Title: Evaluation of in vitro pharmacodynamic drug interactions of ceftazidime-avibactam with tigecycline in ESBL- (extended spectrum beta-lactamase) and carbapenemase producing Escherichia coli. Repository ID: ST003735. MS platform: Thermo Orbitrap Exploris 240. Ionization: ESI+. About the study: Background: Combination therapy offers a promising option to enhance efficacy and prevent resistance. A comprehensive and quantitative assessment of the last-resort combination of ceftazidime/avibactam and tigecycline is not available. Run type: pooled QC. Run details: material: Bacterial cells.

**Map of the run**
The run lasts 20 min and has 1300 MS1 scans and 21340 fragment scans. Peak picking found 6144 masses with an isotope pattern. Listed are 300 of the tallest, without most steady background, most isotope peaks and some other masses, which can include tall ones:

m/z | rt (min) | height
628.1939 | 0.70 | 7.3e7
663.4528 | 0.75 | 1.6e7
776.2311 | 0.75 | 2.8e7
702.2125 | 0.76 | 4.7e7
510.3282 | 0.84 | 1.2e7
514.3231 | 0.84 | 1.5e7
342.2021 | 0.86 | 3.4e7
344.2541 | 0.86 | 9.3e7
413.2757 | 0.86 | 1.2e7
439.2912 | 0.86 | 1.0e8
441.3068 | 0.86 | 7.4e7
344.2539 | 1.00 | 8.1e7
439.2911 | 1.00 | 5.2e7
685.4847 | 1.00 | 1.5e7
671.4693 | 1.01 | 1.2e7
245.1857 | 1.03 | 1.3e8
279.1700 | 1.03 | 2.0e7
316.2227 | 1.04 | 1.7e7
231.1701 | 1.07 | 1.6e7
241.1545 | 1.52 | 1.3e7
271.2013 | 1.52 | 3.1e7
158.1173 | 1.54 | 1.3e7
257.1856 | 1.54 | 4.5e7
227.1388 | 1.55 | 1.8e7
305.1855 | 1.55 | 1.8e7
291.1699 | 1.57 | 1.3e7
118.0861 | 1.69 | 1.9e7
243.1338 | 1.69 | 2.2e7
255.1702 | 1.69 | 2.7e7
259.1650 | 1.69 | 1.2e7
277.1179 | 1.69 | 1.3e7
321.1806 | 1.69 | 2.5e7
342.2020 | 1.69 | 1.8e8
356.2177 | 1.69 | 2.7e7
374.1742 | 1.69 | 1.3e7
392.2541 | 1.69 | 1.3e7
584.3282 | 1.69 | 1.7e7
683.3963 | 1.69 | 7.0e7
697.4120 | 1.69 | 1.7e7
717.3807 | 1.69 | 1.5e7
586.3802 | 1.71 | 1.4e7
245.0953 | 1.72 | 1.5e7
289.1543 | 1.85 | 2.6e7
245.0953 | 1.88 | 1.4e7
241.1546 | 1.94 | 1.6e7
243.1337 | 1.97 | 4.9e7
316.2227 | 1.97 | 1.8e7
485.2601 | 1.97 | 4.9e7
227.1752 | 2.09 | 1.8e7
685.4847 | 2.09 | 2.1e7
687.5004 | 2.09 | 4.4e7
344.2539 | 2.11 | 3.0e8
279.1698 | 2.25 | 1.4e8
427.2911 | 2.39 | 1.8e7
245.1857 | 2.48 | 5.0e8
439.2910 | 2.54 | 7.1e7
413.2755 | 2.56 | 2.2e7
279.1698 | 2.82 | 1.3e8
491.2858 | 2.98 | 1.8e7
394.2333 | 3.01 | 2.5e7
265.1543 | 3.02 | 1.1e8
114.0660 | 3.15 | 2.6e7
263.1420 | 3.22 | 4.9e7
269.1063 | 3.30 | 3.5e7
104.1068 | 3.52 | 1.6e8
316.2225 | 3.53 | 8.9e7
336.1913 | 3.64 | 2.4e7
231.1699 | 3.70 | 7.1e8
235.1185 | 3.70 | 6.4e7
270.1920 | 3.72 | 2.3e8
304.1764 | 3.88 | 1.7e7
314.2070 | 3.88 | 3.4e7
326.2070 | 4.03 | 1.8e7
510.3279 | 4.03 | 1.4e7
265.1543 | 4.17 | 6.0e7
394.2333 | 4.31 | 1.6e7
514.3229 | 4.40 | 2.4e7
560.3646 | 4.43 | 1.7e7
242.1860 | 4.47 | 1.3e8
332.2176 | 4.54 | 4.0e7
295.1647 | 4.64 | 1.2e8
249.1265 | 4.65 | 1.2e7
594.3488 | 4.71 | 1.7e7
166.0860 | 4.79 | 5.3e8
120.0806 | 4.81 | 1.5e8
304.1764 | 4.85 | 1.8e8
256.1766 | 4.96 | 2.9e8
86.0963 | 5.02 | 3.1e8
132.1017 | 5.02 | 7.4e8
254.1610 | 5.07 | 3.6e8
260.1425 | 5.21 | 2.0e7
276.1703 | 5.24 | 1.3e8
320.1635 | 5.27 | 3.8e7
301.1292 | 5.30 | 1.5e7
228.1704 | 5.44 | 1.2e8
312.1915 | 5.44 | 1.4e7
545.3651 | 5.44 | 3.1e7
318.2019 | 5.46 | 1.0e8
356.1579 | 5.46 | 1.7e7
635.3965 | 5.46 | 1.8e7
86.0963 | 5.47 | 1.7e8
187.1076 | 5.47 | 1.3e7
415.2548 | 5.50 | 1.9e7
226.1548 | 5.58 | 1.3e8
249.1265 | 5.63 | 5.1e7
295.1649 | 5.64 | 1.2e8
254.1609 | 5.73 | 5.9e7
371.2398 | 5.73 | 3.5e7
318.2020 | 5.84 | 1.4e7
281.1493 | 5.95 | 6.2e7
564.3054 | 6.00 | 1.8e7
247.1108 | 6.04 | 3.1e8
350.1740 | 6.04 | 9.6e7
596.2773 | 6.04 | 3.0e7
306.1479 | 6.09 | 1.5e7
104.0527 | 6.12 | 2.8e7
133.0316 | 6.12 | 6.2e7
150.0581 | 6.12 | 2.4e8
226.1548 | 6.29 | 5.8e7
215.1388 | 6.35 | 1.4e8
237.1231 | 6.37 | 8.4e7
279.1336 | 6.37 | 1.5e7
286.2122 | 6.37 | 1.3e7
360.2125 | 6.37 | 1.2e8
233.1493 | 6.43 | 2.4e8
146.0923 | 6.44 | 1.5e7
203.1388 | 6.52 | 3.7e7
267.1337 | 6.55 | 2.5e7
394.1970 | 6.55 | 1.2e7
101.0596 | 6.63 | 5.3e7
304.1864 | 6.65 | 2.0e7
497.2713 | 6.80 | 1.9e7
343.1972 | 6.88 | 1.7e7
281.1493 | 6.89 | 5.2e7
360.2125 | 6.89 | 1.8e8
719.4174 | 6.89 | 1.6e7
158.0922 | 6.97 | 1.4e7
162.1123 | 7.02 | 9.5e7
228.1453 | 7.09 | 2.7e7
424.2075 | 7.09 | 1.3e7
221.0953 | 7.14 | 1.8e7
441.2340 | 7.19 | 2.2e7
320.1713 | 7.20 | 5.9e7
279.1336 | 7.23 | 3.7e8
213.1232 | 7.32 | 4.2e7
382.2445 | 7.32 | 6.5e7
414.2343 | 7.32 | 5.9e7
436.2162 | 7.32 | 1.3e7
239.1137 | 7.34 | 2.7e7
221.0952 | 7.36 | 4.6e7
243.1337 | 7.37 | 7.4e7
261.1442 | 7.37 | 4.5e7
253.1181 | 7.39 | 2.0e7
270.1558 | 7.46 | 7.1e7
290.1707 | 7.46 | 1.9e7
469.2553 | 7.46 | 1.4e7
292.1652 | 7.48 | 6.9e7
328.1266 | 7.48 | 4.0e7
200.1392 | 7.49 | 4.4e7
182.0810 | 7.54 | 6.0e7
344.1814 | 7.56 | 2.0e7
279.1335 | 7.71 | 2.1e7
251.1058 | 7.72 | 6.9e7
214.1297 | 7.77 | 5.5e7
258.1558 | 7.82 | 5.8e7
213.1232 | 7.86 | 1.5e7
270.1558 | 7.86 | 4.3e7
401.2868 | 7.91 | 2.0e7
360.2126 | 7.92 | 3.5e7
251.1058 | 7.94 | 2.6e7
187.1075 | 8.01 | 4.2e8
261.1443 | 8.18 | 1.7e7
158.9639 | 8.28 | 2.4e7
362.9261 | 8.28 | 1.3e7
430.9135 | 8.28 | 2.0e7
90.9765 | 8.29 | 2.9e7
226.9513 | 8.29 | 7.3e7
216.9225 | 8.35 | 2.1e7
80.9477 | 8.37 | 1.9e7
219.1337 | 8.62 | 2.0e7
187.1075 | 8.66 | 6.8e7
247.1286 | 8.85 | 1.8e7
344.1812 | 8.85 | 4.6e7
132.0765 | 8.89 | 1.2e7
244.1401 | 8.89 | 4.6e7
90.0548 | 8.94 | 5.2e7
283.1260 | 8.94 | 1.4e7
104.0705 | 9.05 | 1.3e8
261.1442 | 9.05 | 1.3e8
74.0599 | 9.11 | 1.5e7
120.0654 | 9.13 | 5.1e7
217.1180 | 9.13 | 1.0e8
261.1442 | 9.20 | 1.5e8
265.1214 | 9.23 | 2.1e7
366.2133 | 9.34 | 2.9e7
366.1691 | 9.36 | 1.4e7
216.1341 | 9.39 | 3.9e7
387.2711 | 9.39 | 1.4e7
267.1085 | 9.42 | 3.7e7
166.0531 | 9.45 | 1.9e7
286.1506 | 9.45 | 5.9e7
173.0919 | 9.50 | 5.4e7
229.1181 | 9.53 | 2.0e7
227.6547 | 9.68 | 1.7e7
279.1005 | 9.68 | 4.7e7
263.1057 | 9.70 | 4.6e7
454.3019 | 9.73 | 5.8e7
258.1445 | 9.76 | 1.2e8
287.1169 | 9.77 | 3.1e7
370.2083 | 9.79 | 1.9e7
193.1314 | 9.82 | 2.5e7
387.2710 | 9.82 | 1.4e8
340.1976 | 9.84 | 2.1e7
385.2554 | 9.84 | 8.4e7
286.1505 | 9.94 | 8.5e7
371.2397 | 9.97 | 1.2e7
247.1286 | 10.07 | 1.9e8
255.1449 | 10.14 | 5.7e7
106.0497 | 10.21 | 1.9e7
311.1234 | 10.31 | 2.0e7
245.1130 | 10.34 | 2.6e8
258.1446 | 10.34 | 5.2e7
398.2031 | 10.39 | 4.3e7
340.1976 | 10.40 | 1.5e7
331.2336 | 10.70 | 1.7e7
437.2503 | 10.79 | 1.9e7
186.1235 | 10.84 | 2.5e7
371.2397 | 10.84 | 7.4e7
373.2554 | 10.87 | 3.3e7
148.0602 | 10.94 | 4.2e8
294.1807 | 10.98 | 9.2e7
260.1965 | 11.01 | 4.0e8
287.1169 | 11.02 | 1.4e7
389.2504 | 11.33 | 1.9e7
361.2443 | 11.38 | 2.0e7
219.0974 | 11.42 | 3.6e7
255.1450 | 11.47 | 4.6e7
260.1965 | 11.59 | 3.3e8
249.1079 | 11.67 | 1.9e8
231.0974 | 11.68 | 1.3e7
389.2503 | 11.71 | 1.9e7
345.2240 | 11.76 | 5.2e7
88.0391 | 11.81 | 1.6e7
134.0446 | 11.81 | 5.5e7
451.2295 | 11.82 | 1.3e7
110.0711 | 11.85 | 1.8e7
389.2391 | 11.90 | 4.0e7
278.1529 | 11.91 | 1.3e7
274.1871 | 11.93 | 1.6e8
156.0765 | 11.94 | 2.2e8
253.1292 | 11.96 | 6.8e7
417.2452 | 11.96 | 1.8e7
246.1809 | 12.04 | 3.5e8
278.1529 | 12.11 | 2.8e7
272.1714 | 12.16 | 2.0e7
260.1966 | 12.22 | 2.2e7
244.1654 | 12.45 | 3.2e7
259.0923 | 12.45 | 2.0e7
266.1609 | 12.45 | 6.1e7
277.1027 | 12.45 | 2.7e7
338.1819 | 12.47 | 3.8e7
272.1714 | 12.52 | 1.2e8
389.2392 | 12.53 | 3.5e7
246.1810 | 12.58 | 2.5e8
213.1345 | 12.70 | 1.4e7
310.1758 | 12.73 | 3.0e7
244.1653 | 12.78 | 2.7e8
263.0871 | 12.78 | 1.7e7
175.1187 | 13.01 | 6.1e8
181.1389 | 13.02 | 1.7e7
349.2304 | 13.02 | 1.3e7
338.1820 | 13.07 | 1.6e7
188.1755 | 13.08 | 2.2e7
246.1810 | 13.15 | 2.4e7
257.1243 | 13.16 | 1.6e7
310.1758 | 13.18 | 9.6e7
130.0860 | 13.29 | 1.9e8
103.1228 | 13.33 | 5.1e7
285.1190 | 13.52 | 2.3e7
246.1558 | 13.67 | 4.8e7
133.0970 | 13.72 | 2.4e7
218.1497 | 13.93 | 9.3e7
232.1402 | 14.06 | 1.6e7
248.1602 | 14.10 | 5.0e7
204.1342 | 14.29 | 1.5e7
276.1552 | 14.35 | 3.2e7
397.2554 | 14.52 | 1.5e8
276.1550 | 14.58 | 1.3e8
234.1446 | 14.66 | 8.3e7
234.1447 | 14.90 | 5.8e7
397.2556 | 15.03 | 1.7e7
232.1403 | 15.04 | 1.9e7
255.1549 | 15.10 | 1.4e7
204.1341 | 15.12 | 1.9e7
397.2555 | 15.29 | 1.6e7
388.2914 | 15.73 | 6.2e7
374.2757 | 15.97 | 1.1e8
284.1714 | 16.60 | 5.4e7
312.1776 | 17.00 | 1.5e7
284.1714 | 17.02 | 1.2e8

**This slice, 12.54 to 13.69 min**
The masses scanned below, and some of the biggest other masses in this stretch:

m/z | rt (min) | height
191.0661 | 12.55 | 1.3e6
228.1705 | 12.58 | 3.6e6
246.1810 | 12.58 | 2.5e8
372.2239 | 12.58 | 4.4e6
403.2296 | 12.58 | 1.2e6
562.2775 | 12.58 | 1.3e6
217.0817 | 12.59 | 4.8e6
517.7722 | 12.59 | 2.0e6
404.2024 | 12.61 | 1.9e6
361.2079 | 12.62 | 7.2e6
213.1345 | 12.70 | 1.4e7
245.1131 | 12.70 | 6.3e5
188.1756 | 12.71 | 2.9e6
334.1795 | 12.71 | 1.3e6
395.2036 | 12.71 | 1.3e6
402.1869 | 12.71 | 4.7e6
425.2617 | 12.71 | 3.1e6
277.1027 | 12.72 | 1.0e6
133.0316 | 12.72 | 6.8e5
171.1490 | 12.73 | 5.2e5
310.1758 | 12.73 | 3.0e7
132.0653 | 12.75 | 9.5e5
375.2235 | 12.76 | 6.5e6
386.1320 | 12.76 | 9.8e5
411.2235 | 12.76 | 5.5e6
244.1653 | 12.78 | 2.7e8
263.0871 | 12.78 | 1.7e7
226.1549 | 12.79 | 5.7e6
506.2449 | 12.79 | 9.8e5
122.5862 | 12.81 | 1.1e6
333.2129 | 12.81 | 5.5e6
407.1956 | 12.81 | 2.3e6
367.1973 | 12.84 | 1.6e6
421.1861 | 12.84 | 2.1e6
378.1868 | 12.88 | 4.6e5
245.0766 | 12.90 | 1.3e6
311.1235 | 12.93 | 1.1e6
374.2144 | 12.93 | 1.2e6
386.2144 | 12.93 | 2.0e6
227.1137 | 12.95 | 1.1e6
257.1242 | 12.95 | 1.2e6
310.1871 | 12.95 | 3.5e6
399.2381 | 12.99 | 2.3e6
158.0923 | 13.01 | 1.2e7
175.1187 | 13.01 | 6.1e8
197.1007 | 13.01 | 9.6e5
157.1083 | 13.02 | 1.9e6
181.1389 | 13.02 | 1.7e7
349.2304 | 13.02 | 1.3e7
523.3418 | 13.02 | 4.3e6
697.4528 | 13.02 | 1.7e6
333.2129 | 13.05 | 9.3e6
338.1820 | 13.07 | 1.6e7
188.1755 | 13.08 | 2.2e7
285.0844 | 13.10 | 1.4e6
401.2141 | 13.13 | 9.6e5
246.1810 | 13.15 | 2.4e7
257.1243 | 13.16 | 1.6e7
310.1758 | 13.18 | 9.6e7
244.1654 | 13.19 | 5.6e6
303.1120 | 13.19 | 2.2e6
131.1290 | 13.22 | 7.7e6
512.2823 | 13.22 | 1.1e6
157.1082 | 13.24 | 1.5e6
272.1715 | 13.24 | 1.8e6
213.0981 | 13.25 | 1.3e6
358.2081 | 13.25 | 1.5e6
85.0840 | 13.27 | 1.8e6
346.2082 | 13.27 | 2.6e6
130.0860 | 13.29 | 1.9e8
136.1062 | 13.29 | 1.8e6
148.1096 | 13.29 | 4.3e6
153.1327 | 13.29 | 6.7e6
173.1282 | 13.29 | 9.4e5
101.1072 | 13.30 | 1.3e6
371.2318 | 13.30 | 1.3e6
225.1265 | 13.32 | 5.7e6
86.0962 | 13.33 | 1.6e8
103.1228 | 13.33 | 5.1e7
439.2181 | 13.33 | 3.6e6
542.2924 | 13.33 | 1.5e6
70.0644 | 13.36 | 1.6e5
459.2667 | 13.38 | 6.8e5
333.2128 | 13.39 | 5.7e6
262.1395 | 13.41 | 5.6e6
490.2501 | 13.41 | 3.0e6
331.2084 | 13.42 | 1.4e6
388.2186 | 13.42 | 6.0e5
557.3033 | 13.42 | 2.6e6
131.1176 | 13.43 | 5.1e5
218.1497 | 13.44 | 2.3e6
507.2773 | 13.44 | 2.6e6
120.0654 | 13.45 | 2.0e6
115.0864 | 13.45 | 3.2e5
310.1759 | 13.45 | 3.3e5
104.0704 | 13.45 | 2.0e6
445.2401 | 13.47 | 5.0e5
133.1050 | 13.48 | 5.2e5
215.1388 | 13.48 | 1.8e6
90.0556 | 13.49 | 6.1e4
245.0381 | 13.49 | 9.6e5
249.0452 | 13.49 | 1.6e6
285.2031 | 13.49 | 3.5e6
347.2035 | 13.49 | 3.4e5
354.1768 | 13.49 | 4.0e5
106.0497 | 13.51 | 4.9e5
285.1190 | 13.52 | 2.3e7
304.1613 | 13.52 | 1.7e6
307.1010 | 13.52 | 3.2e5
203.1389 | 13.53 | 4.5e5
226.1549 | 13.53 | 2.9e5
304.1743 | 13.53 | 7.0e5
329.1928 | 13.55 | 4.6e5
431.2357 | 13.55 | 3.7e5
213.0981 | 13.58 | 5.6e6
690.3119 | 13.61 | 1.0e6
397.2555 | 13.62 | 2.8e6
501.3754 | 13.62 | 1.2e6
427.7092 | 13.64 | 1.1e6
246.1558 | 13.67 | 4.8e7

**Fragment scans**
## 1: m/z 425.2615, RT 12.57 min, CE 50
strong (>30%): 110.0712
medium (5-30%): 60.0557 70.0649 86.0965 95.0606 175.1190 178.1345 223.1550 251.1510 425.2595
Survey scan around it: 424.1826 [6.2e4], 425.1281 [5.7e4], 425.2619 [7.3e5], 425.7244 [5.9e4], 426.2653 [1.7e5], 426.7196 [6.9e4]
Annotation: [M+H]+ of C18H32N8O4; a weak lead is CC(C)CC(NC(=O)C(N)Cc1cnc[nH]1)C(=O)NC(CCCN=C(N)N)C(=O)O or something close to it. Likely class: Polypeptides.
Structure candidates for C18H32N8O4 [M+H]+, most likely first:
  0.17 CC(C)CC(NC(=O)C(N)Cc1cnc[nH]1)C(=O)NC(CCCN=C(N)N)C(=O)O
  0.11 histidylisoleucylarginine, CCC(C)C(NC(=O)C(N)Cc1cnc[nH]1)C(=O)NC(CCCN=C(N)N)C(=O)O
  0.72 something else
Fragment ions:
  70.0649 C4H8N+
  86.0965 C5H12N+
  95.0606 C5H7N2+
  110.0712 C5H8N3+
  175.1190 C6H15N4O2+
  178.1345 C10H16N3+
  223.1550 C11H19N4O+
  425.2595 C18H33N8O4+ precursor

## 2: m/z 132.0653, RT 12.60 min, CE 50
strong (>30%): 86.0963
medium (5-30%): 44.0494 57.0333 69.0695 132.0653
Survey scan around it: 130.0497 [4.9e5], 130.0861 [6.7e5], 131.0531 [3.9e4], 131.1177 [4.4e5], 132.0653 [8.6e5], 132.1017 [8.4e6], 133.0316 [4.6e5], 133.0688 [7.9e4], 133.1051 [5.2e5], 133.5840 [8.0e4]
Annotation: The ion is C5H10NO3+. Much of the strong signal is not assigned to this ion. The spectrum may be mixed.

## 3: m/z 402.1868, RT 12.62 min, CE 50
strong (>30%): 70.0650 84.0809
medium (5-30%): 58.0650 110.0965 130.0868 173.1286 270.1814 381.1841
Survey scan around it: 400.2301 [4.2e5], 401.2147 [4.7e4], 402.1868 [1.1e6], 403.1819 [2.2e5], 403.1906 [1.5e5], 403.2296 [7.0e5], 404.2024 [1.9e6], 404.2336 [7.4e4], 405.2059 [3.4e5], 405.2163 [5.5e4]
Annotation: Ranked ion formulas (unconfirmed): C17H28N3O8+ 0.89. Top candidate: [M+H]+ of C17H27N3O8. Under C17H28N3O8+: peaks explained: 270.1814 C13H24N3O3+, 173.1286 C8H17N2O2+, 130.0868 C6H12NO2+, 110.0965 C7H12N+, 84.0809 C5H10N+, 70.0650 C4H8N+, 58.0650 C3H8N+. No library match.

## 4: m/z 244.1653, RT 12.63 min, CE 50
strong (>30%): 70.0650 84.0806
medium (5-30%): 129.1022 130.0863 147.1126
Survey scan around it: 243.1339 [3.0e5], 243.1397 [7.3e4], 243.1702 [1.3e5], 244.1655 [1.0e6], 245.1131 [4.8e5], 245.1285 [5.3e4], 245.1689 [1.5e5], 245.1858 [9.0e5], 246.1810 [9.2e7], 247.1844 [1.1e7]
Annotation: [M+H]+ of C11H21N3O3; a weak lead is Lysylproline, NCCCCC(N)C(=O)N1CCCC1C(=O)O or something close to it.
Structure candidates for C11H21N3O3 [M+H]+, most likely first:
  0.17 Lysylproline, NCCCCC(N)C(=O)N1CCCC1C(=O)O
  0.14 prolyllysine, NCCCCC(NC(=O)C1CCCN1)C(=O)O
  0.69 something else
Fragment ions:
  70.0650 C4H8N+
  84.0806 C5H10N+
  129.1022 C6H13N2O+
  130.0863 C6H12NO2+
  147.1126 C6H15N2O2+ loss of C5H7NO

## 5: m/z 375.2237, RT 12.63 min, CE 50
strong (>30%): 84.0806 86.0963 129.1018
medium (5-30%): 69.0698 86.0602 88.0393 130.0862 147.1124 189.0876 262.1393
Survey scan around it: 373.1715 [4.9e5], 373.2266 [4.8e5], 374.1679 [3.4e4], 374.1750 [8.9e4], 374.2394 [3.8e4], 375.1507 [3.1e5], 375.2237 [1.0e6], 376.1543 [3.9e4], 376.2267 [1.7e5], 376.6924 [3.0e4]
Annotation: Ion C16H31N4O6+, likely [M+H]+ of C16H30N4O6; structure open.
Structure candidates for C16H30N4O6 [M+H]+, most likely first:
  0.24 isoleucylaspartyllysine, CCC(C)C(N)C(=O)NC(CC(=O)O)C(=O)NC(CCCCN)C(=O)O
  0.07 leucylaspartyllysine, CC(C)CC(N)C(=O)NC(CC(=O)O)C(=O)NC(CCCCN)C(=O)O
  0.69 something else
Fragment ions:
  69.0698 C5H9+
  84.0806 C5H10N+
  86.0602 C4H8NO+
  86.0963 C5H12N+
  88.0393 C3H6NO2+
  129.1018 C6H13N2O+
  130.0862 C6H12NO2+
  147.1124 C6H15N2O2+
  189.0876 C7H13N2O4+
  262.1393 C10H20N3O5+

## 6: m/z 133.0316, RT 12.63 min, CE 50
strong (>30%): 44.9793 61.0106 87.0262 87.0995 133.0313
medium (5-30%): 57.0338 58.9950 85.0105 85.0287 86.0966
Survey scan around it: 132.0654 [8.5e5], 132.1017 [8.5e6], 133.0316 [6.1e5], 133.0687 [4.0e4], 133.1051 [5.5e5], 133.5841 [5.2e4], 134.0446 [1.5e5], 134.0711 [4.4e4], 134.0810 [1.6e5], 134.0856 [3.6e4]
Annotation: Ion C5H9O2S+, likely [M+H]+ of C5H8O2S; structure open.
Structure candidates for C5H8O2S [M+H]+, most likely first:
  0.19 3-methylsulfanyloxolan-2-one, CSC1CCOC1=O
  0.81 something else
Fragment ions:
  44.9793 CHS+ loss of C4H8O2
  57.0338 C3H5O+ loss of C2H4OS
  58.9950 C2H3S+ loss of C3H6O2
  61.0106 C2H5S+ loss of C3H4O2
  85.0105 C4H5S+ loss of CH4O2
  85.0287 C4H5O2+ loss of CH4S
  87.0262 C4H7S+ loss of CH2O2
  133.0313 C5H9O2S+ precursor

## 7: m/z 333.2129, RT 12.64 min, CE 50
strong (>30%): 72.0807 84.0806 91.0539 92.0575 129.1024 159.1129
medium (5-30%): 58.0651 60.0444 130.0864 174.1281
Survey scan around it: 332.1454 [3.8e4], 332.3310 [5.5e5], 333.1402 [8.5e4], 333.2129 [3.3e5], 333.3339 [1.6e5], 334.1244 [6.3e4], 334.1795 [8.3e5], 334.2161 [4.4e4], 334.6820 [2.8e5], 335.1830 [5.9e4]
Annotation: [M+H]+ of C14H28N4O5; a weak lead is valylseryllysine, CC(C)C(N)C(=O)NC(CO)C(=O)NC(CCCCN)C(=O)O or something close to it.
Structure candidates for C14H28N4O5 [M+H]+, most likely first:
  0.36 valylseryllysine, CC(C)C(N)C(=O)NC(CO)C(=O)NC(CCCCN)C(=O)O
  0.08 serylvalyllysine, CC(C)C(NC(=O)C(N)CO)C(=O)NC(CCCCN)C(=O)O
  0.56 something else
Fragment ions:
  58.0651 C3H8N+
  60.0444 C2H6NO+
  72.0807 C4H10N+
  84.0806 C5H10N+
  91.0539 C7H7+
  129.1024 C6H13N2O+
  130.0864 C6H12NO2+
  159.1129 C7H15N2O2+
  174.1281 C12H16N+

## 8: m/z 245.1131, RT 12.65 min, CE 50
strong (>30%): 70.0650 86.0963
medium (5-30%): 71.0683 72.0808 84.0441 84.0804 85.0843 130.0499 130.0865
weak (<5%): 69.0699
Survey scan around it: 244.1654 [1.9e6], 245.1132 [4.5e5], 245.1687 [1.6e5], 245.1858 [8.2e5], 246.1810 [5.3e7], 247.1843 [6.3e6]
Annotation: [M+H]+ of C10H16N2O5; a weak lead is Prolylglutamic acid, O=C(O)CCC(NC(=O)C1CCCN1)C(=O)O or something close to it. The spectrum may be mixed.
Fragment ions:
  69.0699 C5H9+
  70.0650 C4H8N+
  72.0808 C4H10N+
  84.0441 C4H6NO+
  84.0804 C5H10N+
  86.0963 C5H12N+
  130.0499 C5H8NO3+
  130.0865 C6H12NO2+

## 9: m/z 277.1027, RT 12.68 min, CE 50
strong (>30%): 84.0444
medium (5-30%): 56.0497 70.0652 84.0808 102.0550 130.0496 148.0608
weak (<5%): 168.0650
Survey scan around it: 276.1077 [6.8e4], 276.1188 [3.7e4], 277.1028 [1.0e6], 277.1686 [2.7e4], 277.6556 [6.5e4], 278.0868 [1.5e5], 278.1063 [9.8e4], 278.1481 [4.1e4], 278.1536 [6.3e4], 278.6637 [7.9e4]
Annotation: [M+H]+ of C10H16N2O7; a weak lead is Glu-glu, NC(CCC(=O)O)C(=O)NC(CCC(=O)O)C(=O)O or something close to it.
Fragment ions:
  56.0497 C3H6N+
  70.0652 C4H8N+
  84.0444 C4H6NO+
  84.0808 C5H10N+
  102.0550 C4H8NO2+
  130.0496 C5H8NO3+
  148.0608 C5H10NO4+
  168.0650 C8H10NO3+

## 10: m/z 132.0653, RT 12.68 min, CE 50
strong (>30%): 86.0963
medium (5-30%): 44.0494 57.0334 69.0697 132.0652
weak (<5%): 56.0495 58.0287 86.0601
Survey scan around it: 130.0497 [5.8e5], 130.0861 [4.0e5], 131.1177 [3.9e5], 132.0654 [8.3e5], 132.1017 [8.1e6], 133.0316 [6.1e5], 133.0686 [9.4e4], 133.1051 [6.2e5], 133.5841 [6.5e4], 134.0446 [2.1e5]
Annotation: The ion is C5H10NO3+. Much of the strong signal is not assigned to this ion. The spectrum may be mixed.

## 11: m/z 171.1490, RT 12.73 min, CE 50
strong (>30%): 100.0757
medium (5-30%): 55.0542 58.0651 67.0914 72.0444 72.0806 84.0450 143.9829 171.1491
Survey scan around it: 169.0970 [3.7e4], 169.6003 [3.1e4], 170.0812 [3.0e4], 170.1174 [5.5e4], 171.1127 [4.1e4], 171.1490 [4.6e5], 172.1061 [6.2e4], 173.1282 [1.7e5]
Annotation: Ion C9H19N2O+, likely [M+H]+ of C9H18N2O; structure open.
Structure candidates for C9H18N2O [M+H]+, most likely first:
  0.11 N-(3-pyrrolidin-1-ylpropyl)acetamide, CC(=O)NCCCN1CCCC1 (in silico)
  0.89 something else
Fragment ions:
  55.0542 C4H7+
  58.0651 C3H8N+
  72.0444 C3H6NO+ loss of C6H13N
  72.0806 C4H10N+ loss of C5H9NO
  84.0450 C4H6NO+ loss of C5H13N
  100.0757 C5H10NO+ loss of C4H9N
  171.1491 C9H19N2O+ precursor

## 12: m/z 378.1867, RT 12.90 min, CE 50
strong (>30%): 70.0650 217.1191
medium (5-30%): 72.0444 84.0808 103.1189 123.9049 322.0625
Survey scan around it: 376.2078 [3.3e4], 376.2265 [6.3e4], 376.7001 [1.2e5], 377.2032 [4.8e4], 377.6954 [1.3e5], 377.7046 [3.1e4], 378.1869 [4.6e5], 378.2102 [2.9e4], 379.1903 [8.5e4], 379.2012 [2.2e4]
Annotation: By mass alone: 84.0808 C5H10N+, 72.0444 C3H6NO+, 70.0650 C4H8N+. Commonly read as 70.0650 (proline immonium), though other structures fit. No formula scored well. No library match.

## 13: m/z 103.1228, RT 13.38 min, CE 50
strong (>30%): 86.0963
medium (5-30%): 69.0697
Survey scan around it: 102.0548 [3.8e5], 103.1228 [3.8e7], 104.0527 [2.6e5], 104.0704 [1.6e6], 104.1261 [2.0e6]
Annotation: [M+H]+ of C5H14N2: Cadaverine, NCCCCCN. Likely class: Organonitrogen compounds.
Structure candidates for C5H14N2 [M+H]+, most likely first:
  0.91 Cadaverine, NCCCCCN
  0.09 something else
Fragment ions:
  86.0963 C5H12N+ loss of NH3

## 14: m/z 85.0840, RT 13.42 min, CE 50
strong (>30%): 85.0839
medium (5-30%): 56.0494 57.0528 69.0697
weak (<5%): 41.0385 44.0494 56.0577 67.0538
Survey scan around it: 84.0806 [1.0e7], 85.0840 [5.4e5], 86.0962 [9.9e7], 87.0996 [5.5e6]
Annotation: The ion is C5H10N+. The selected precursor is its M+1 isotope peak.

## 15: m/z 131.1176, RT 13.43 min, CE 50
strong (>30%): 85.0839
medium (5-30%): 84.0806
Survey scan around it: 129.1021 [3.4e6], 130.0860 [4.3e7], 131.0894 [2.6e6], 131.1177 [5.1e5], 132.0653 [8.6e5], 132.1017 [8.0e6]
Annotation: Ion C6H15N2O+, likely [M+H]+ of C6H14N2O; structure open. Much of the strong signal is not assigned to this ion. The spectrum may be mixed.

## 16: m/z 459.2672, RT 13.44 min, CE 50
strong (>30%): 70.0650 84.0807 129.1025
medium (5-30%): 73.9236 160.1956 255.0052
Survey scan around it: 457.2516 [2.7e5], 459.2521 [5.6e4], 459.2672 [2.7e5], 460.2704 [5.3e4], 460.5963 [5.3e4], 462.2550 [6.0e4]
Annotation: Ion C18H35N8O6+, likely [M+H]+ of C18H34N8O6; structure open. A better scan would help confirm this.
Fragment ions:
  70.0650 C4H8N+
  84.0807 C5H10N+
  129.1025 C6H13N2O+

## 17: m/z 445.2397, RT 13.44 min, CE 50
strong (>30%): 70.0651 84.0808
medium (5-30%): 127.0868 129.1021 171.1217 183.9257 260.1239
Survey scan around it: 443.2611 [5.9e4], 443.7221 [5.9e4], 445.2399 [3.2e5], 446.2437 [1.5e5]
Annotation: By mass alone: 129.1021 C6H13N2O+, 127.0868 C6H11N2O+, 84.0808 C5H10N+, 70.0651 C4H8N+. Commonly read as 84.0808 (lysine or pipecolate immonium), 70.0651 (proline immonium), though other structures fit. No formula scored well. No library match.

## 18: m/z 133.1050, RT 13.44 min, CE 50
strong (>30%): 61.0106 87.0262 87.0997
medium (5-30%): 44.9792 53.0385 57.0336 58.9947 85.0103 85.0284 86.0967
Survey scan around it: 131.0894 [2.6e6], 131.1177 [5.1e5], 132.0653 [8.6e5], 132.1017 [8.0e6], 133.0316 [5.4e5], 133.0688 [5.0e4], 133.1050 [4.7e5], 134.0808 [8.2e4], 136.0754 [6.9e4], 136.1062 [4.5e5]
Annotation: Ion formula probably C6H14NO2+. The selected precursor is its M+1 isotope peak. The spectrum may be mixed.

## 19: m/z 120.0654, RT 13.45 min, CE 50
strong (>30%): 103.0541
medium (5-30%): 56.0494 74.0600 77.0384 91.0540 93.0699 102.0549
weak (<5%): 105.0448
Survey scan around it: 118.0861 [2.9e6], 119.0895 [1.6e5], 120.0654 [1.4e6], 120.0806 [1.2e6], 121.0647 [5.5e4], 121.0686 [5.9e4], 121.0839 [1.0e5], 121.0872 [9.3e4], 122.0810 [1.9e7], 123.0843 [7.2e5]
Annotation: The ion is C4H10NO3+.

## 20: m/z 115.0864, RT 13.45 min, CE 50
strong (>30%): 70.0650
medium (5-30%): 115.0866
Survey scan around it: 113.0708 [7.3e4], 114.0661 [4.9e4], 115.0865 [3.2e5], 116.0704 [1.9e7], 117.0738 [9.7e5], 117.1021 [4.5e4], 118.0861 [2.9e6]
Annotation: Ion C5H11N2O+, likely [M+H]+ of C5H10N2O; structure open.
Structure candidates for C5H10N2O [M+H]+, most likely first:
  0.32 prolinamide, NC(=O)C1CCCN1
  0.03 3-aminopiperidin-2-one, NC1CCCNC1=O
  0.65 something else
Fragment ions:
  70.0650 C4H8N+ loss of CH3NO
  115.0866 C5H11N2O+ precursor

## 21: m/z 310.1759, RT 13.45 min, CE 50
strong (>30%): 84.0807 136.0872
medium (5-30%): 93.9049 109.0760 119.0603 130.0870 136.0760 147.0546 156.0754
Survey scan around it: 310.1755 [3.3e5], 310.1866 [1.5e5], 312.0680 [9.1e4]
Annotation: [M+H]+ of C15H23N3O4; a weak lead is H-Lys-Tyr-OH, NCCCCC(N)C(=O)NC(Cc1ccc(O)cc1)C(=O)O or something close to it. Likely class: Carboxylic acids and derivatives.
Fragment ions:
  84.0807 C5H10N+
  109.0760 C6H9N2+
  119.0603 C7H7N2+
  130.0870 C6H12NO2+
  136.0760 C8H10NO+
  136.0872 C7H10N3+
  147.0546 C8H7N2O+

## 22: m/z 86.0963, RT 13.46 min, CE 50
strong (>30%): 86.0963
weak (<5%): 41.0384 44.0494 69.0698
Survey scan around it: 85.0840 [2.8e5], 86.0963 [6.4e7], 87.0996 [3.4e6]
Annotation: Elutes with scan 13, and together they fit one molecule, C5H14N2, as [M+H]+ there and [M+H-NH3]+ here. The ion is then C5H12N+.
Structure candidates for C5H11N [M+H]+, most likely first:
  0.17 Piperidine, C1CCNCC1
  0.83 something else
Fragment ions:
  41.0384 C3H5+ loss of C2H7N
  44.0494 C2H6N+ loss of C3H6
  69.0698 C5H9+ loss of NH3
  86.0963 C5H12N+ precursor

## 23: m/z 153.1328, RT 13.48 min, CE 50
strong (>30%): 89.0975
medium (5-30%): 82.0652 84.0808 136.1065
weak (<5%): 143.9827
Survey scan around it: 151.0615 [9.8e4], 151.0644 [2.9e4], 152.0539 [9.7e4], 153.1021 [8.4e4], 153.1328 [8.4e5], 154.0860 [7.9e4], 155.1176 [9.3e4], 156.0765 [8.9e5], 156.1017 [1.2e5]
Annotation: Mass differences fit NH3 to 136.1065. No formula scored well. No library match.

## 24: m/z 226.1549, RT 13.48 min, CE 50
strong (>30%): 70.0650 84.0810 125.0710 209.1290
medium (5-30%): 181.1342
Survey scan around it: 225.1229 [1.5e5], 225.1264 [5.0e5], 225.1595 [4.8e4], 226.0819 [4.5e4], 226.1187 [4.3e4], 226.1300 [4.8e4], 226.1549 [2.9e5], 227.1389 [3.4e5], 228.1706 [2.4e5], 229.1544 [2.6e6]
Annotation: Ion C11H20N3O2+, likely [M+H]+ of C11H19N3O2; structure open. Likely class: Carboxylic acids and derivatives.
Fragment ions:
  70.0650 C4H8N+
  84.0810 C5H10N+
  125.0710 C6H9N2O+
  181.1342 C10H17N2O+ loss of CH3NO
  209.1290 C11H17N2O2+ loss of NH3

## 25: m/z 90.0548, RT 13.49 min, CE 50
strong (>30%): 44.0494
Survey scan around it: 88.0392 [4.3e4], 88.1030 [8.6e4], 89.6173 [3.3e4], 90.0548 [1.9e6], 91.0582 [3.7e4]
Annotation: Tentatively Alanine, CC(N)C(=O)O (C3H7NO2, [M+H]+). Likely class: Carboxylic acids and derivatives.
Structure candidates for C3H7NO2 [M+H]+, most likely first:
  0.51 Alanine, CC(N)C(=O)O
  0.13 Sarcosine, CNCC(=O)O
  0.36 something else
Fragment ions:
  44.0494 C2H6N+ loss of CH2O2

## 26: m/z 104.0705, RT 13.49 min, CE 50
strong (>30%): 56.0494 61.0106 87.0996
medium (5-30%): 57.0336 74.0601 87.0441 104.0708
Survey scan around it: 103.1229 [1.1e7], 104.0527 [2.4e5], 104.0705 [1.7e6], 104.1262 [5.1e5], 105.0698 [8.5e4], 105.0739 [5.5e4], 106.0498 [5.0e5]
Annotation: Ion C4H10NO2+, likely [M+H]+ of C4H9NO2; structure open.
Structure candidates for C4H9NO2 [M+H]+, most likely first:
  0.11 (3-aminooxetan-3-yl)methanol, NC1(CO)COC1
  0.89 something else
Fragment ions:
  56.0494 C3H6N+ loss of CH4O2
  57.0336 C3H5O+ loss of CH5NO
  74.0601 C3H8NO+ loss of CH2O
  87.0441 C4H7O2+ loss of NH3
  104.0708 C4H10NO2+ precursor

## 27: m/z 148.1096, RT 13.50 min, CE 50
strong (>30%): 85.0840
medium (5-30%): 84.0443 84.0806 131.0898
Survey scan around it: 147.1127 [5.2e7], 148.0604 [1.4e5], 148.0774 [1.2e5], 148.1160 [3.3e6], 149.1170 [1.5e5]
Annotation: By mass alone: 84.0806 C5H10N+. Commonly read as 84.0806 (lysine or pipecolate immonium), though other structures fit. No formula scored well. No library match. The spectrum may be mixed.

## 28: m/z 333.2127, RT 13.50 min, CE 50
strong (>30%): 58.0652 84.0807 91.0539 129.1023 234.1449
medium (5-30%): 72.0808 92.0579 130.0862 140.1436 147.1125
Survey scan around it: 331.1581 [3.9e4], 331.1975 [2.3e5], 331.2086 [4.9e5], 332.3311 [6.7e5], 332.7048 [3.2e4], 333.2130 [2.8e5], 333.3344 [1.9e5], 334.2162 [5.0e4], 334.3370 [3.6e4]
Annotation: [M+H]+ of C14H28N4O5; a weak lead is valylseryllysine, CC(C)C(N)C(=O)NC(CO)C(=O)NC(CCCCN)C(=O)O or something close to it.
Structure candidates for C14H28N4O5 [M+H]+, most likely first:
  0.29 valylseryllysine, CC(C)C(N)C(=O)NC(CO)C(=O)NC(CCCCN)C(=O)O
  0.08 serylvalyllysine, CC(C)C(NC(=O)C(N)CO)C(=O)NC(CCCCN)C(=O)O
  0.63 something else
Fragment ions:
  58.0652 C3H8N+
  72.0808 C4H10N+
  84.0807 C5H10N+
  91.0539 C7H7+
  129.1023 C6H13N2O+
  130.0862 C6H12NO2+
  140.1436 C9H18N+
  147.1125 C6H15N2O2+
  234.1449 C9H20N3O4+ loss of C5H9NO

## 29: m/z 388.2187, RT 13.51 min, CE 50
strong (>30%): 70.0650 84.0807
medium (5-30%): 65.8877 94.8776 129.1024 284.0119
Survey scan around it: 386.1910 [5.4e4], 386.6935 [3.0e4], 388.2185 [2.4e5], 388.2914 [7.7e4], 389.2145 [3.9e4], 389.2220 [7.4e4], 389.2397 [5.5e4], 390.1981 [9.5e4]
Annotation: Ion formula probably C16H30N5O6+.
Fragment ions:
  70.0650 C4H8N+
  84.0807 C5H10N+
  129.1024 C6H13N2O+

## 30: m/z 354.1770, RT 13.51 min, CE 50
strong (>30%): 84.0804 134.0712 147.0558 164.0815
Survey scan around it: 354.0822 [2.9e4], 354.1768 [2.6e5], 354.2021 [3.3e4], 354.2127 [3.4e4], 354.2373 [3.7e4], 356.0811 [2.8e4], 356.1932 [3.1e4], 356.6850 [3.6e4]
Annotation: Ion C15H24N5O5+, likely [M+H]+ of C15H23N5O5; structure open.
Fragment ions:
  84.0804 C5H10N+
  134.0712 C7H8N3+
  147.0558 C8H7N2O+
  164.0815 C8H10N3O+

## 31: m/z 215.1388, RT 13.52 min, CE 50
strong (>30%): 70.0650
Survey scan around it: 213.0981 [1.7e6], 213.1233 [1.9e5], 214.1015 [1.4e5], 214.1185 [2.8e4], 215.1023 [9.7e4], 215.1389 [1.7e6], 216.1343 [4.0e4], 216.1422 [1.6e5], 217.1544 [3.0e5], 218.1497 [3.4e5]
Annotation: [M+H]+ of C10H18N2O3; probably H-Pro-Val-OH, CC(C)C(NC(=O)C1CCCN1)C(=O)O or a near isomer.
Fragment ions:
  70.0650 C4H8N+

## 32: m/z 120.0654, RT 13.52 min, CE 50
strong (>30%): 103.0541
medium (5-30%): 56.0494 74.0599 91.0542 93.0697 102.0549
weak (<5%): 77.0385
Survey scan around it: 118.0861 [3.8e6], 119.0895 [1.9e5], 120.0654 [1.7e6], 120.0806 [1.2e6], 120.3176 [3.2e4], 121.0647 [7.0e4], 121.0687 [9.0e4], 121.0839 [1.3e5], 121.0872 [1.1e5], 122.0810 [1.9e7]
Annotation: The ion is C4H10NO3+.

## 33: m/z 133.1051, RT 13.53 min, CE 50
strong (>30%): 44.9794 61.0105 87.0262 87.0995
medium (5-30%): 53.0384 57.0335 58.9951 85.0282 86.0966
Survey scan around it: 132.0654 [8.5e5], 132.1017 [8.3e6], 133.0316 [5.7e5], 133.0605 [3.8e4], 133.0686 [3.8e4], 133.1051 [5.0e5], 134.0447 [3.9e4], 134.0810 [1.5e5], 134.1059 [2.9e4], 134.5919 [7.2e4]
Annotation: The ion is C6H14NO2+. The selected precursor is its M+1 isotope peak. The spectrum may be mixed.

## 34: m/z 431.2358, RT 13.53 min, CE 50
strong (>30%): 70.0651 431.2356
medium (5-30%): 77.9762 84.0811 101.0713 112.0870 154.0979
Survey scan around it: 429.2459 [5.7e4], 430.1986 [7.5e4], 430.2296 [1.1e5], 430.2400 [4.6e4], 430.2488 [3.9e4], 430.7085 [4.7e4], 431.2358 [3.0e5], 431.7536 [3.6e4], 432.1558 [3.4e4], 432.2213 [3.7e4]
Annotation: By mass alone: 112.0870 C5H10N3+, 101.0713 C4H9N2O+, 84.0811 C5H10N+, 70.0651 C4H8N+. Commonly read as 84.0811 (lysine or pipecolate immonium), 70.0651 (proline immonium), though other structures fit. No formula scored well. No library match.

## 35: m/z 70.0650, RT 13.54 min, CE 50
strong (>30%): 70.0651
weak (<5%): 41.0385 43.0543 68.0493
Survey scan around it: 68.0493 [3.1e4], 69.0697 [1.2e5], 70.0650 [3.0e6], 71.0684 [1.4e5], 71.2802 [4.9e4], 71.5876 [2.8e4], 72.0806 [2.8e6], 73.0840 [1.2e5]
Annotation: Appears at about the same time as scan 16, which has this ion among its fragments, so it may be a piece broken off in the ion source. Going by this scan only: The ion is C4H8N+.
Fragment ions:
  41.0385 C3H5+ loss of CH3N
  43.0543 C3H7+ loss of HCN
  70.0651 C4H8N+ precursor

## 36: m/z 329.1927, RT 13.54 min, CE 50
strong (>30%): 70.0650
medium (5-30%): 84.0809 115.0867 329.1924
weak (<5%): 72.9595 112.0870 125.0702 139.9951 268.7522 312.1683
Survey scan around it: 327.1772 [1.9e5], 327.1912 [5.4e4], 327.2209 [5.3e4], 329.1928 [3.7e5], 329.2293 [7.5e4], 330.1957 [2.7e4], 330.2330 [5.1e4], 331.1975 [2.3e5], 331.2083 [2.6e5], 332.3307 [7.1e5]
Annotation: [M+H]+ of C13H24N6O4; a weak lead is Pro-Arg-Gly, NC(N)=NCCCC(NC(=O)C1CCCN1)C(=O)NCC(=O)O or something close to it.
Fragment ions:
  70.0650 C4H8N+
  84.0809 C5H10N+
  112.0870 C5H10N3+
  115.0867 C5H11N2O+
  125.0702 C6H9N2O+
  329.1924 C13H25N6O4+ precursor

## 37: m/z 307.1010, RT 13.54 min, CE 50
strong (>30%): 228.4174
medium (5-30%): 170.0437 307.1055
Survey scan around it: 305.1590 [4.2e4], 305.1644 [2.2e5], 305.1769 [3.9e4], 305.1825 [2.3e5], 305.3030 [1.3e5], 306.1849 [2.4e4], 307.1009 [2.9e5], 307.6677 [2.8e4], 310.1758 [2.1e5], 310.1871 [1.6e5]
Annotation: The ion is C11H16N4NaO5+. A better scan would help confirm this. Much of the strong signal is not assigned to this ion.

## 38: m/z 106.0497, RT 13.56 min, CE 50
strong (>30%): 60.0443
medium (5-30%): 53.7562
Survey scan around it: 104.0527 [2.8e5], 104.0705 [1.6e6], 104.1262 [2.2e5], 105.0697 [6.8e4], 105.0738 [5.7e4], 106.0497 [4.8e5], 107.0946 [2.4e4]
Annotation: Ion C3H8NO3+, likely [M+H]+ of C3H7NO3; structure open. A better scan would help confirm this.
Structure candidates for C3H7NO3 [M+H]+, most likely first:
  0.10 SERINE, NC(CO)C(=O)O
  0.90 something else
Fragment ions:
  60.0443 C2H6NO+ loss of CH2O2

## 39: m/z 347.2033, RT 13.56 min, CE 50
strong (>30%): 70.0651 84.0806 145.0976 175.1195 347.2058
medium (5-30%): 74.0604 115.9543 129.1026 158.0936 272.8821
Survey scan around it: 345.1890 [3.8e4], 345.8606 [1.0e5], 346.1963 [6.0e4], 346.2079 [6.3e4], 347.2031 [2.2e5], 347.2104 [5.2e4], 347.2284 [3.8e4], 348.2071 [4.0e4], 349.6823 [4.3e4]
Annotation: Ion C13H27N6O5+, likely [M+H]+ of C13H26N6O5; structure open.
Fragment ions:
  70.0651 C4H8N+
  74.0604 C3H8NO+
  84.0806 C5H10N+
  129.1026 C6H13N2O+
  145.0976 C6H13N2O2+
  175.1195 C6H15N4O2+
  347.2058 C13H27N6O5+ precursor

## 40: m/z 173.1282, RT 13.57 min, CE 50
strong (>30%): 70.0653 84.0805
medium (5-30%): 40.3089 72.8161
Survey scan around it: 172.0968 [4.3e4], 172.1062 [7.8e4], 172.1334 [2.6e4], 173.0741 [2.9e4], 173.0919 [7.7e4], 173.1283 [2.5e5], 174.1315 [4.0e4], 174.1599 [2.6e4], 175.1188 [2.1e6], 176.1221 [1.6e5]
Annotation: Ion C8H17N2O2+, likely [M+H]+ of C8H16N2O2; structure open.
Fragment ions:
  70.0653 C4H8N+
  84.0805 C5H10N+ loss of C3H7NO2

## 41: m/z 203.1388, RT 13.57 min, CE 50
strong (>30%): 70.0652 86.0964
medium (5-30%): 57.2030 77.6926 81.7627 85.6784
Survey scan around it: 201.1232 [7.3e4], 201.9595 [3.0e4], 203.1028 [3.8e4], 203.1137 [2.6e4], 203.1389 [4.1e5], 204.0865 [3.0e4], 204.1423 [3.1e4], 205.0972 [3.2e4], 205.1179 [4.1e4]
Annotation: Ion C9H19N2O3+, likely [M+H]+ of C9H18N2O3; structure open. Likely class: Carboxylic acids and derivatives. A better scan would help confirm this.
Structure candidates for C9H18N2O3 [M+H]+, most likely first:
  0.31 Ala-Leu, CC(C)CC(NC(=O)C(C)N)C(=O)O
  0.05 Leu-ala, CC(C)CC(N)C(=O)NC(C)C(=O)O
  0.05 Ala-Ile, CCC(C)C(NC(=O)C(C)N)C(=O)O
  0.59 something else
Fragment ions:
  70.0652 C4H8N+
  86.0964 C5H12N+

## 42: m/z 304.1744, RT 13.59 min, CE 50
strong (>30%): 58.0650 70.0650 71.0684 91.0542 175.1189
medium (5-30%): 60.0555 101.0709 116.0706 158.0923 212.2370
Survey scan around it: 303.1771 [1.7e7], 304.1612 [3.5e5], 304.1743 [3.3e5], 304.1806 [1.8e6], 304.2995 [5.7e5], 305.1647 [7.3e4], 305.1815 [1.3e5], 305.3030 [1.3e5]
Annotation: Ion formula probably C14H26NO6+. This spectrum alone may not be enough to confirm it. The spectrum may be mixed.
Fragment ions:
  91.0542 C7H7+

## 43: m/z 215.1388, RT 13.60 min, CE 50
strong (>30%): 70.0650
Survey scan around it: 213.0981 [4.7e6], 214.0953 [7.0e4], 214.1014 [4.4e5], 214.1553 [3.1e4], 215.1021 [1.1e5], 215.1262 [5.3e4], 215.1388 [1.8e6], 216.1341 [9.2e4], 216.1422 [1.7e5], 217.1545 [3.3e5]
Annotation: [M+H]+ of C10H18N2O3; probably H-Pro-Val-OH, CC(C)C(NC(=O)C1CCCN1)C(=O)O or a near isomer.
Fragment ions:
  70.0650 C4H8N+

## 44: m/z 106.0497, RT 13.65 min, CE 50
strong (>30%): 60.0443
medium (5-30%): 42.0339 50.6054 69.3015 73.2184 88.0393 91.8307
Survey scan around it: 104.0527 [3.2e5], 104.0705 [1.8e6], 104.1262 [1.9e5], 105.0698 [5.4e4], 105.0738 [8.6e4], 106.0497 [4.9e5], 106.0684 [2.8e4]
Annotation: Likely SERINE, NC(CO)C(=O)O (C3H7NO3, [M+H]+).
Structure candidates for C3H7NO3 [M+H]+, most likely first:
  0.72 SERINE, NC(CO)C(=O)O
  0.28 something else
Fragment ions:
  42.0339 C2H4N+ loss of CH2O2 + H2O
  60.0443 C2H6NO+ loss of CH2O2
  88.0393 C3H6NO2+ loss of H2O

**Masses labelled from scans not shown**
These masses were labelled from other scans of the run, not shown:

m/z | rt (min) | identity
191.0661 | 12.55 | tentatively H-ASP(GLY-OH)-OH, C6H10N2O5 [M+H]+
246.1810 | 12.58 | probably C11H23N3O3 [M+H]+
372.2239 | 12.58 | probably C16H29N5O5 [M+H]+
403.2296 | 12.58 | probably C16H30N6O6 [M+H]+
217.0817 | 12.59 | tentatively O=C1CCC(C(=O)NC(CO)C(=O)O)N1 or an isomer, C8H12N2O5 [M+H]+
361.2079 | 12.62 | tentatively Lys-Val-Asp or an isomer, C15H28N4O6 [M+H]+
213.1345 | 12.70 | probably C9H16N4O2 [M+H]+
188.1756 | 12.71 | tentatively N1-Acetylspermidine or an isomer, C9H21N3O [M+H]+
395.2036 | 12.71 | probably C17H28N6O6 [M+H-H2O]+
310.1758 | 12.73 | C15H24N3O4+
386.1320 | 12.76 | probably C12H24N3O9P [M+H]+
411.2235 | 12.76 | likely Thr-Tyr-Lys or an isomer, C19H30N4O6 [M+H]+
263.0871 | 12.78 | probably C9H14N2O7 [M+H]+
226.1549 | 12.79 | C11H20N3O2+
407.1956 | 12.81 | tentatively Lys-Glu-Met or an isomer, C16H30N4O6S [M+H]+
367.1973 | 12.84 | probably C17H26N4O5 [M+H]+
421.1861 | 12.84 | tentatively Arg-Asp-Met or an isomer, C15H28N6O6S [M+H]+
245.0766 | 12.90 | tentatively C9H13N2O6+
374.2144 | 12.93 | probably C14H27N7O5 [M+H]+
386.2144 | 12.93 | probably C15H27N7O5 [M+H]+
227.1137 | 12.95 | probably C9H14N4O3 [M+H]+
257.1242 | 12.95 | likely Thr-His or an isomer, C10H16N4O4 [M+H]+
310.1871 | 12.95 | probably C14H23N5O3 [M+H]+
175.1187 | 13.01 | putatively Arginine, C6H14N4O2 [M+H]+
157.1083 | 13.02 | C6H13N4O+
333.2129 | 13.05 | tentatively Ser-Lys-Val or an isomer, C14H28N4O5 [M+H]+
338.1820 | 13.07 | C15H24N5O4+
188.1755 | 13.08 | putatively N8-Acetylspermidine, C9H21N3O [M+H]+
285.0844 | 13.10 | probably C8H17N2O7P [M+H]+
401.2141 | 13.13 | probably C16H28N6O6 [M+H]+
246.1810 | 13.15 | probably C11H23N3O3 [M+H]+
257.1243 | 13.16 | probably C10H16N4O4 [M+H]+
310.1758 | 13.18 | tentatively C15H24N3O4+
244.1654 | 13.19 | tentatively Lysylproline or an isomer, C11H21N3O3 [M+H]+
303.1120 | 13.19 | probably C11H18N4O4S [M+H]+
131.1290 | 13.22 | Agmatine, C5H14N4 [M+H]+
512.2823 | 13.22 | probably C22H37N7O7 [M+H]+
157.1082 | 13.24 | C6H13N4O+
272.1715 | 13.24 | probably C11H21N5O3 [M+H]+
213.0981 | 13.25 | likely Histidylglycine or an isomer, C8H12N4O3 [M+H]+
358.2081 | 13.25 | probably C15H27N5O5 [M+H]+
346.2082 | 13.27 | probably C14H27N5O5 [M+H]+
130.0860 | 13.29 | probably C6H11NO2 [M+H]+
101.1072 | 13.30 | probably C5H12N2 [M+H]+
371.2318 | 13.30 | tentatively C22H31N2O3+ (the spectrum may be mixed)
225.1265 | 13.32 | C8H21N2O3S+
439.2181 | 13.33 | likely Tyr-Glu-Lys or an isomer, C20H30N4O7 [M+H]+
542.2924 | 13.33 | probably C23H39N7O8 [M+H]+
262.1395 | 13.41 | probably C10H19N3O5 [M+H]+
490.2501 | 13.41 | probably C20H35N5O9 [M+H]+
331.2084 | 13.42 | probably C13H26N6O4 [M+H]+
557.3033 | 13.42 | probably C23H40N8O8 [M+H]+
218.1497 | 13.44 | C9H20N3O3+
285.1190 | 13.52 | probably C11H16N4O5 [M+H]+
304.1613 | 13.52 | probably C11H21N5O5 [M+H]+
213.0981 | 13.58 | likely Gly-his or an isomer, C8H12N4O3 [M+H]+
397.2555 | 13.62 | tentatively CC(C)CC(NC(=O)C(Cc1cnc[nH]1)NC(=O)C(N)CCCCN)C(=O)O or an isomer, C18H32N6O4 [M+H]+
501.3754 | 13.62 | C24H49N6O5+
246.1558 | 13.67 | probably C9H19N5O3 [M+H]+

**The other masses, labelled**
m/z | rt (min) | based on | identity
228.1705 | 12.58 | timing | probably [M+H-H2O]+ of the molecule that gives 246.1810 (C11H23N3O3)
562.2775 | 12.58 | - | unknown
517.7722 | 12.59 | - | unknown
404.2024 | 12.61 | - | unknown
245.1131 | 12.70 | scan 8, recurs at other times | tentatively Prolylglutamic acid or an isomer, C10H16N2O5 [M+H]+ (the spectrum may be mixed) (perhaps background, or a peak's tail)
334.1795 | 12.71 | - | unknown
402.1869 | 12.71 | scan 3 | unknown
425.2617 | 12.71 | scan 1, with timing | tentatively CC(C)CC(NC(=O)C(N)Cc1cnc[nH]1)C(=O)NC(CCCN=C(N)N)C(=O)O or an isomer, C18H32N8O4 [M+H]+, though it may just be [2M+H]+ of the molecule that gives 213.1345 (C9H16N4O2)
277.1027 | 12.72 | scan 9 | tentatively Glu-glu or an isomer, C10H16N2O7 [M+H]+
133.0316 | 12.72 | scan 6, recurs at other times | probably C5H8O2S [M+H]+ (perhaps background, or a peak's tail)
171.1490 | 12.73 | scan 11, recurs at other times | probably C9H18N2O [M+H]+ (perhaps background, or a peak's tail)
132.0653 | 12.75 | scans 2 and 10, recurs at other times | probably C5H10NO3+ (the spectrum may be mixed) (perhaps background, or a peak's tail)
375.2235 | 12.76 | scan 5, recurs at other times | probably C16H30N4O6 [M+H]+ (perhaps background, or a peak's tail)
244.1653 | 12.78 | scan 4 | tentatively Lysylproline or an isomer, C11H21N3O3 [M+H]+
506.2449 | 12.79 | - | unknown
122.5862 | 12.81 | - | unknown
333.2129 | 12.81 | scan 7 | tentatively valylseryllysine or an isomer, C14H28N4O5 [M+H]+
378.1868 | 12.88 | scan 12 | unknown
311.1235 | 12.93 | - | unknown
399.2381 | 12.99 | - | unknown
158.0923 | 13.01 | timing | probably [M+H-NH3]+ of the molecule that gives 175.1187 (putatively Arginine)
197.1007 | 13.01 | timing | probably [M+Na]+ of the molecule that gives 175.1187 (putatively Arginine)
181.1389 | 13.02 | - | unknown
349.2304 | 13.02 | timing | probably [2M+H]+ of the molecule that gives 175.1187 (putatively Arginine)
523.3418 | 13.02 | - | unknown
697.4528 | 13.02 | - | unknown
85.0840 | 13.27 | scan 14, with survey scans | probably an isotope peak of 84.0806
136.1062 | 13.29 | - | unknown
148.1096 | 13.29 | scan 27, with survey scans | probably an isotope peak of 147.1125
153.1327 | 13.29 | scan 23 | unknown
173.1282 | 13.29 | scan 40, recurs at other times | probably C8H16N2O2 [M+H]+ (perhaps background, or a peak's tail)
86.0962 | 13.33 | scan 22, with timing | probably [M+H-NH3]+ of the molecule that gives 103.1228 (Cadaverine)
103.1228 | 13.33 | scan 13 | Cadaverine, C5H14N2 [M+H]+
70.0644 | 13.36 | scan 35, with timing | C4H8N+, probably an in-source fragment of the molecule that gives 459.2667 (C18H34N8O6)
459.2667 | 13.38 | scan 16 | probably C18H34N8O6 [M+H]+
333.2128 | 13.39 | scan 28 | tentatively valylseryllysine or an isomer, C14H28N4O5 [M+H]+
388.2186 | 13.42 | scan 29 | tentatively C16H30N5O6+
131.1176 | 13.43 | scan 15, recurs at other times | probably C6H14N2O [M+H]+ (the spectrum may be mixed) (perhaps background, or a peak's tail)
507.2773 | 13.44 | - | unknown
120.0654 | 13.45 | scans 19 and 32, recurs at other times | probably C4H10NO3+ (perhaps background, or a peak's tail)
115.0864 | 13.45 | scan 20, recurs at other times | probably C5H10N2O [M+H]+ (perhaps background, or a peak's tail)
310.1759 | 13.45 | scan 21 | tentatively H-Lys-Tyr-OH or an isomer, C15H23N3O4 [M+H]+
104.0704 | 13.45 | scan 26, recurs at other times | probably C4H9NO2 [M+H]+ (perhaps background, or a peak's tail)
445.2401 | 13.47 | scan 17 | unknown
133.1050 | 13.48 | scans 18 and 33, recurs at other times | perhaps an isotope peak of C6H14NO2+ (perhaps background, or a peak's tail)
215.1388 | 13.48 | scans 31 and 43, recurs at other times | likely H-Pro-Val-OH or an isomer, C10H18N2O3 [M+H]+ (perhaps background, or a peak's tail)
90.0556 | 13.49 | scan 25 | tentatively Alanine, C3H7NO2 [M+H]+
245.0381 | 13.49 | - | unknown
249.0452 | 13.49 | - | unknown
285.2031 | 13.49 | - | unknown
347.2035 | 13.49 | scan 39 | probably C13H26N6O5 [M+H]+
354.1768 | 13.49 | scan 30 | probably C15H23N5O5 [M+H]+
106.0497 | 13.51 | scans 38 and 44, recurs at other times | likely SERINE, C3H7NO3 [M+H]+ (perhaps background, or a peak's tail)
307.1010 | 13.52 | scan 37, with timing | probably [M+Na]+ of the molecule that gives 285.1190 (C11H16N4O5)
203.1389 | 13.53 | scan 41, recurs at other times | probably C9H18N2O3 [M+H]+ (perhaps background, or a peak's tail)
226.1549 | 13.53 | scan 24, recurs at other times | probably C11H19N3O2 [M+H]+ (perhaps background, or a peak's tail)
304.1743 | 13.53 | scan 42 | tentatively C14H26NO6+ (the spectrum may be mixed)
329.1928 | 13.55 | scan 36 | tentatively Pro-Arg-Gly or an isomer, C13H24N6O4 [M+H]+
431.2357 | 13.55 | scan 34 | unknown
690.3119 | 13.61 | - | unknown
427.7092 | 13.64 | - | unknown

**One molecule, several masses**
- At 12.58 min, 2 masses probably come from one molecule, C11H23N3O3: 246.1810 [M+H]+ and 228.1705 [M+H-H2O]+.
- At 13.01 min, 4 masses probably come from one molecule, putatively Arginine (C6H14N4O2): 175.1187 [M+H]+, 197.1007 [M+Na]+, 349.2304 [2M+H]+ and 158.0923 [M+H-NH3]+.
- At 13.33 min, 2 masses probably come from one molecule, Cadaverine (C5H14N2): 103.1228 [M+H]+ and 86.0962 [M+H-NH3]+.
- At 13.38 min, 2 masses probably come from one molecule, C18H34N8O6: 459.2667 [M+H]+ and 70.0644 fragment.
- At 13.52 min, 2 masses probably come from one molecule, C11H16N4O5: 285.1190 [M+H]+ and 307.1010 [M+Na]+.